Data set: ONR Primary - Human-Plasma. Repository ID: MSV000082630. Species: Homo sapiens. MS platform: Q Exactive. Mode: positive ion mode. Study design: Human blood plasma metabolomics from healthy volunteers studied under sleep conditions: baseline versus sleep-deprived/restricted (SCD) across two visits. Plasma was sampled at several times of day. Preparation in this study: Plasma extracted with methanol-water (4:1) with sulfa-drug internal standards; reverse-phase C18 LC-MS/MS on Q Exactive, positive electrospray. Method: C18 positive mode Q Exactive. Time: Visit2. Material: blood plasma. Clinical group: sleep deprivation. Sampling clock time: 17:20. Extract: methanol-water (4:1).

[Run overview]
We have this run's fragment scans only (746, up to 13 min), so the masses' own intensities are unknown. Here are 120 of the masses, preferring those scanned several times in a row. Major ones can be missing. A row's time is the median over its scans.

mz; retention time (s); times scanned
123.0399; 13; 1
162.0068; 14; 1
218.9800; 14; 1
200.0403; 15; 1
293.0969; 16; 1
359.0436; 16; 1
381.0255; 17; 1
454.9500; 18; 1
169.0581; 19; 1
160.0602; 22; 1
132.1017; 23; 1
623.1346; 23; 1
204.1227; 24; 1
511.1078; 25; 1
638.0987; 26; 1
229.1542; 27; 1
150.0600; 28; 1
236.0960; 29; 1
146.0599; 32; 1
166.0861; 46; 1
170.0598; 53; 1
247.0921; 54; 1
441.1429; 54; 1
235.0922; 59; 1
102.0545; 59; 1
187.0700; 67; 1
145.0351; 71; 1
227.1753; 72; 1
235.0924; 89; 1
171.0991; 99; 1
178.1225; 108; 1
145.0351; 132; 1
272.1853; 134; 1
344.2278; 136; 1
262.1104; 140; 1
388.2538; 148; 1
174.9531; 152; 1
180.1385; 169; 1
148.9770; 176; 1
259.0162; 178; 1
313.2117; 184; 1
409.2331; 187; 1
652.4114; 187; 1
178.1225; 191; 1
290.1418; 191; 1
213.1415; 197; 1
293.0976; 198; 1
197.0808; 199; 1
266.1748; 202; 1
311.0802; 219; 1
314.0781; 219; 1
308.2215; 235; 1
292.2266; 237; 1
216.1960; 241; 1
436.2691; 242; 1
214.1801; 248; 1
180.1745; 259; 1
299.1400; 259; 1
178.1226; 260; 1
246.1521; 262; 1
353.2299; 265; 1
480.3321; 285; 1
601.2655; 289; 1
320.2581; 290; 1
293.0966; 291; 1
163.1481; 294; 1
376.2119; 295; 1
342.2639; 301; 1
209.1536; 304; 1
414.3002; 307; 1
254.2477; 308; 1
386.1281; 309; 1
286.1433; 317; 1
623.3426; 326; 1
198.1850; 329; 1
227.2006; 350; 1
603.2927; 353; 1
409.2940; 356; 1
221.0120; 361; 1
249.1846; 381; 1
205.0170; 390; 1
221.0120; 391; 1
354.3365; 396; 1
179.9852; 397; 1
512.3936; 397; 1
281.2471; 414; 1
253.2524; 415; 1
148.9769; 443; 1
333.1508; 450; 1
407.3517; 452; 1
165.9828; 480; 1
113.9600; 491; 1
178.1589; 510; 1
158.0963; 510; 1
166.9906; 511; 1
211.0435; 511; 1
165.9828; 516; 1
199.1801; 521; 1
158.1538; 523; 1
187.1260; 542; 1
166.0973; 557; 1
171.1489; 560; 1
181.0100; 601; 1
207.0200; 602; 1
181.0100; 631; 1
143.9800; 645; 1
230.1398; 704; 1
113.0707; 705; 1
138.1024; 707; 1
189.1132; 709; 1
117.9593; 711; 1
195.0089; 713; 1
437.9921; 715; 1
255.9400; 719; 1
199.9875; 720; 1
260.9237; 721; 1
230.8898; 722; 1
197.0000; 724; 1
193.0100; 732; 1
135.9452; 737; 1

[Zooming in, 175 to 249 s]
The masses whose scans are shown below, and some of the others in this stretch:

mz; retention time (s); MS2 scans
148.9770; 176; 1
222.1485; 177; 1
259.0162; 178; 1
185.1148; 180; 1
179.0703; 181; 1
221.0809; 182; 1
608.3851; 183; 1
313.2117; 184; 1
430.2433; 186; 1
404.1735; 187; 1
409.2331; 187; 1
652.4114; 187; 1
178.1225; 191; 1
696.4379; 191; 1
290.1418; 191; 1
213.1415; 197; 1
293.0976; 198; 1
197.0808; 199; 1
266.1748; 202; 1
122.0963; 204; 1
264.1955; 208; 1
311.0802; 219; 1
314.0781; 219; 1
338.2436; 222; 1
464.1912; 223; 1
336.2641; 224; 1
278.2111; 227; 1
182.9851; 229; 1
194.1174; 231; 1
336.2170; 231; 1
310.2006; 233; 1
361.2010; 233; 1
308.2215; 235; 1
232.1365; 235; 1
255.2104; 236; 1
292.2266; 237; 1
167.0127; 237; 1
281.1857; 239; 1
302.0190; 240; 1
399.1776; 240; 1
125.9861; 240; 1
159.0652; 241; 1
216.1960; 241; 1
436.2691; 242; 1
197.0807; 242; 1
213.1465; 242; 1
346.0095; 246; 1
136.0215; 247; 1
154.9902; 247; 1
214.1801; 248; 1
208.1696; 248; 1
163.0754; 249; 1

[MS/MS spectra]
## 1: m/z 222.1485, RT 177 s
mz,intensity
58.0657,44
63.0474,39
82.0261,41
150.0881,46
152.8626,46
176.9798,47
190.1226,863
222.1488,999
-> The ion is C13H20NO2+.
Peak formulas, by exact mass: 222.1488: C13H20NO2+ precursor; 190.1226: C12H16NO+ (loss of CH4O); 58.0657: C3H8N+

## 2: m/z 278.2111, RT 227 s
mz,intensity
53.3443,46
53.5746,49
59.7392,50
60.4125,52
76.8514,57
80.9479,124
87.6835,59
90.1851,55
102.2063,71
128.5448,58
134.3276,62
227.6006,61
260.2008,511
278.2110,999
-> C17H28NO2+; most likely C17H27NO2 as [M+H]+. No structure assigned.

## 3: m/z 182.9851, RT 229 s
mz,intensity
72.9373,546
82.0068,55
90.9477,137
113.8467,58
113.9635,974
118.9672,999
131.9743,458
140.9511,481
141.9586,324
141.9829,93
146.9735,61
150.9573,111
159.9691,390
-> Likely inorganic or metal-containing ion.

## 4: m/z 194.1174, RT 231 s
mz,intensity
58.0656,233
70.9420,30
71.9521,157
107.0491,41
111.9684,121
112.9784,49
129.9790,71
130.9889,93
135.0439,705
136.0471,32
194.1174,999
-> C11H16NO2+; most likely C11H16NO2 as [M]+. No structure assigned.
Ranked candidates for C11H16NO2 [M]+: (4-carboxyphenyl)methyl-trimethylazanium, C[N+](C)(C)Cc1ccc(C(=O)O)cc1: 48%; (3-carboxyphenyl)methyl-trimethylazanium, C[N+](C)(C)Cc1cccc(C(=O)O)c1: 3%; none of these: 49%
Peak formulas, by exact mass: 194.1174: C11H16NO2+ precursor; 135.0439: C8H7O2+ (loss of C3H9N); 107.0491: C7H7O+ (loss of C4H9NO); 58.0656: C3H8N+

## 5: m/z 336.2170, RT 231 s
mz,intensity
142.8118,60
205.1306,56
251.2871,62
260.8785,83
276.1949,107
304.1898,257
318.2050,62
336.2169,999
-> C19H30NO4+; most likely C19H29NO4 as [M+H]+. No structure assigned.
Ranked candidates for C19H29NO4 [M+H]+: CCCC(=O)C1=C(N2CCCCC2)CC(C)(C)C(C(=O)OC)C1=O: 11%; none of these: 89%
Peak formulas, by exact mass: 336.2169: C19H30NO4+ precursor; 318.2050: C19H28NO3+ (loss of H2O); 304.1898: C18H26NO3+ (loss of CH4O); 276.1949: C17H26NO2+ (loss of C2H4O2)

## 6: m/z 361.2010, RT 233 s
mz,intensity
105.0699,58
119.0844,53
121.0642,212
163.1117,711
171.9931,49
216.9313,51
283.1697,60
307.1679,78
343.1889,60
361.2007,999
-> Tentatively Cortisone, CC12CCC(=O)C=C1CCC1C2C(=O)CC2(C)C1CCC2(O)C(=O)CO (C21H28O5, [M+H]+). Likely class: Steroids and steroid derivatives.
Ranked candidates for C21H28O5 [M+H]+: Cortisone, CC12CCC(=O)C=C1CCC1C2C(=O)CC2(C)C1CCC2(O)C(=O)CO: 66%; none of these: 34%
Peak formulas, by exact mass: 361.2007: C21H29O5+ precursor; 343.1889: C21H27O4+ (loss of H2O); 307.1679: C21H23O2+ (loss of 3 H2O); 283.1697: C19H23O2+ (loss of C2H6O3); 163.1117: C11H15O+; 121.0642: C8H9O+; 105.0699: C8H9+

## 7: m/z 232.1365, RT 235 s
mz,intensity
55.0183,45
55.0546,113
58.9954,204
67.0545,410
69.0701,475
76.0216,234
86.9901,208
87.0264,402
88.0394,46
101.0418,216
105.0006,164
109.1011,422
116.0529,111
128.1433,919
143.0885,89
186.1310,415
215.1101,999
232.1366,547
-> [M+H]+ of C11H21NO2S, probably 2-heptyl-1,3-thiazolidine-4-carboxylic acid, CCCCCCCC1NC(C(=O)O)CS1. Likely class: Carboxylic acids and derivatives.
Ranked candidates for C11H21NO2S [M+H]+: 2-heptyl-1,3-thiazolidine-4-carboxylic acid, CCCCCCCC1NC(C(=O)O)CS1: 71%; 2-heptan-3-yl-1,3-thiazolidine-4-carboxylic acid, CCCCC(CC)C1NC(C(=O)O)CS1: 3%; none of these: 26%
Peak formulas, by exact mass: 232.1366: C11H22NO2S+ precursor; 215.1101: C11H19O2S+ (loss of NH3); 186.1310: C10H20NS+ (loss of CH2O2); 143.0885: C8H15S+ (loss of C3H7NO2); 128.1433: C8H18N+; 116.0529: C5H10NS+; 109.1011: C8H13+; 105.0006: C3H5O2S+; 101.0418: C5H9S+; 88.0394: C3H6NO2+; 87.0264: C4H7S+; 86.9901: C3H3OS+; 76.0216: C2H6NS+; 69.0701: C5H9+; 67.0545: C5H7+; 58.9954: C2H3S+; 55.0546: C4H7+; 55.0183: C3H3O+

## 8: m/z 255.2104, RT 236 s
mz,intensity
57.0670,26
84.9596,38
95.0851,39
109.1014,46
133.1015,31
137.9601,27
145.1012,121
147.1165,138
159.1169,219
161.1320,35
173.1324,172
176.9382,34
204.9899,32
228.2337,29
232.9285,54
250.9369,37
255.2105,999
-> [M+H-2H2O]+ of C19H30O2; a weak lead is androst-5-en-3beta,17beta-diol, CC12CCC(O)CC1=CCC1C2CCC2(C)C(O)CCC12 or something close to it. Likely class: Steroids and steroid derivatives.
Ranked candidates for C19H30O2 [M+H-2H2O]+: androst-5-en-3beta,17beta-diol, CC12CCC(O)CC1=CCC1C2CCC2(C)C(O)CCC12: 25%; CC12C=CCC1C1C(O)CC3CC(O)CCC3(C)C1CC2: 13%; Cetadiol, CC12CCC3C(CC=C4CC(O)CCC43C)C1CC(O)C2: 5%; none of these: 57%
Peak formulas, by exact mass: 255.2105: C19H27+ precursor; 173.1324: C13H17+ (loss of C6H10); 161.1320: C12H17+ (loss of C7H10); 159.1169: C12H15+ (loss of C7H12); 147.1165: C11H15+; 145.1012: C11H13+; 133.1015: C10H13+; 109.1014: C8H13+; 95.0851: C7H11+

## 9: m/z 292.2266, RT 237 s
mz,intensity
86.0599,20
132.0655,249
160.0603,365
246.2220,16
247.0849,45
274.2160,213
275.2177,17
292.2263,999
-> Best ion formula, uncertain: C18H30NO2+.

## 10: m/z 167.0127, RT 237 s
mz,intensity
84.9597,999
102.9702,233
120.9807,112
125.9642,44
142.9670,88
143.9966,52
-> Likely inorganic or metal-containing ion.

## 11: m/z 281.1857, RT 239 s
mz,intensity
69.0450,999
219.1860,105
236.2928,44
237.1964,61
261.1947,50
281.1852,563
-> C15H25N2O3+; most likely C15H24N2O3 as [M+H]+. No structure assigned.
Peak formulas, by exact mass: 281.1852: C15H25N2O3+ precursor; 237.1964: C14H25N2O+ (loss of CO2); 219.1860: C14H23N2+ (loss of CH2O3); 69.0450: C3H5N2+

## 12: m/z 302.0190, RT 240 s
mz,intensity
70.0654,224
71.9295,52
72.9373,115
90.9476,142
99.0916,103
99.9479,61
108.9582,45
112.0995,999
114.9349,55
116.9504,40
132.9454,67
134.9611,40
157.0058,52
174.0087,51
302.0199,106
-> No annotation.

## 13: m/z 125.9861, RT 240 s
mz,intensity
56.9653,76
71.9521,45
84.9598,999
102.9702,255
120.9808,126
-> Reads as calcium adduct ion (CaC3H4NO2+).

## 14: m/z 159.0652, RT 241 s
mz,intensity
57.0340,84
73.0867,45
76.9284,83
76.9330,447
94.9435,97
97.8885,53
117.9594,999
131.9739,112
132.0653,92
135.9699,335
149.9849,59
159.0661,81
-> Likely inorganic or metal-containing ion.

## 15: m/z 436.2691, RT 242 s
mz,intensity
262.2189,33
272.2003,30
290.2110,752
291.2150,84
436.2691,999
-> C24H38NO6+; most likely C24H37NO6 as [M+H]+. No structure assigned.
Peak formulas, by exact mass: 436.2691: C24H38NO6+ precursor; 290.2110: C18H28NO2+; 272.2003: C18H26NO+

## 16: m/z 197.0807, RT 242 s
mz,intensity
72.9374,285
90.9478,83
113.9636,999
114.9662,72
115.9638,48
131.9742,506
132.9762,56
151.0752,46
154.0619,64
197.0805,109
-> C10H13O4+; most likely C10H12O4 as [M+H]+. No structure assigned. Much of the strong signal is not assigned to this ion.

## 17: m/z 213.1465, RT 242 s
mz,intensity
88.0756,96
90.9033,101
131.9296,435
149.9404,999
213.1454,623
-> Likely inorganic or metal-containing ion.

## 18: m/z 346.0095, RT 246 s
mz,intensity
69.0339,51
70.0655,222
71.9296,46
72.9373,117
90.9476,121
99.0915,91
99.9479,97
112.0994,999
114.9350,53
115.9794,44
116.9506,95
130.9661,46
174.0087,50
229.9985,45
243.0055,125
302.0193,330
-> Precursor loses CO2 to 302.0193.

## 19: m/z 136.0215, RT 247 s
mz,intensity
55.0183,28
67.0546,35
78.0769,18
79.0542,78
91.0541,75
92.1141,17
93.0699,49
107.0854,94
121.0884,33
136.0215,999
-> Best ion formula, uncertain: C7H6NS+.

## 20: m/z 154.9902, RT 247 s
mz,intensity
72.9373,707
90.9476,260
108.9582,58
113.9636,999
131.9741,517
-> Likely inorganic or metal-containing ion.

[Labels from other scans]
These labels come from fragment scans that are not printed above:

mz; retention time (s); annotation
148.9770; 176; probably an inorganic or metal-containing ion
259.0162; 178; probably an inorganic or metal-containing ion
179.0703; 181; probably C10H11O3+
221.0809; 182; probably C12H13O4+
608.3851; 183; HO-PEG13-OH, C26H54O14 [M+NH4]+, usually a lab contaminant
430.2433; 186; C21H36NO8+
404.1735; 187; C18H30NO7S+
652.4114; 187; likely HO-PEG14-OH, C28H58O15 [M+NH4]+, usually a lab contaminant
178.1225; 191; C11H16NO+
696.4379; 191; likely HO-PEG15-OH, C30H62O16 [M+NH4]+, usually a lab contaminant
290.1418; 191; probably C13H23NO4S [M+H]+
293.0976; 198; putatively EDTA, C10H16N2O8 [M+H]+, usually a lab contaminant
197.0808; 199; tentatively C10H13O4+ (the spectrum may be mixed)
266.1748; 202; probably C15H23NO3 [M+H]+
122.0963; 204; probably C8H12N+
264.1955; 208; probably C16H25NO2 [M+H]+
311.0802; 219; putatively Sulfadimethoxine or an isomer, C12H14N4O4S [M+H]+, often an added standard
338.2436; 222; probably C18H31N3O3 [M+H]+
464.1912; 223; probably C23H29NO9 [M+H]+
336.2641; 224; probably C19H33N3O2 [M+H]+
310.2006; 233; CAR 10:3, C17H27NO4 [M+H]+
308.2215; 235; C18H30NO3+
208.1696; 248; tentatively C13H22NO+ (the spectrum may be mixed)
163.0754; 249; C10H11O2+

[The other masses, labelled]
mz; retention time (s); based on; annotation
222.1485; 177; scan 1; C13H20NO2+
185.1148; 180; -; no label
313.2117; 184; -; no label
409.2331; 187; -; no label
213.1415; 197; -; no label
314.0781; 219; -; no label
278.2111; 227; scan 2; probably C17H27NO2 [M+H]+
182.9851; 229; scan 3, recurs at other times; probably an inorganic or metal-containing ion (perhaps background, or a peak's tail)
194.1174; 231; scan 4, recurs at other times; probably C11H16NO2 [M]+ (perhaps background, or a peak's tail)
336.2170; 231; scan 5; probably C19H29NO4 [M+H]+
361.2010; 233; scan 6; tentatively Cortisone, C21H28O5 [M+H]+
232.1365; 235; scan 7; likely 2-heptyl-1,3-thiazolidine-4-carboxylic acid, C11H21NO2S [M+H]+
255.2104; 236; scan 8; tentatively androst-5-en-3beta,17beta-diol or an isomer, C19H30O2 [M+H-2H2O]+
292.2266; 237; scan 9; tentatively C18H30NO2+
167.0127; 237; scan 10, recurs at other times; probably an inorganic or metal-containing ion (perhaps background, or a peak's tail)
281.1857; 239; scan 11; probably C15H24N2O3 [M+H]+
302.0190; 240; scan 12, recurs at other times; no label (perhaps background, or a peak's tail)
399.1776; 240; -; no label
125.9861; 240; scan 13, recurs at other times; probably a calcium adduct ion (perhaps background, or a peak's tail)
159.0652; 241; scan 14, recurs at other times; probably an inorganic or metal-containing ion (perhaps background, or a peak's tail)
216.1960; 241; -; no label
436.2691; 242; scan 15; probably C24H37NO6 [M+H]+
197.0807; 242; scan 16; probably C10H12O4 [M+H]+ (the spectrum may be mixed)
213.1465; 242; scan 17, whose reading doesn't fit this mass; no label
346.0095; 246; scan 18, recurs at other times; no label (perhaps background, or a peak's tail)
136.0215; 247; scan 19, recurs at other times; tentatively C7H6NS+ (perhaps background, or a peak's tail)
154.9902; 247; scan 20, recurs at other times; probably an inorganic or metal-containing ion (perhaps background, or a peak's tail)
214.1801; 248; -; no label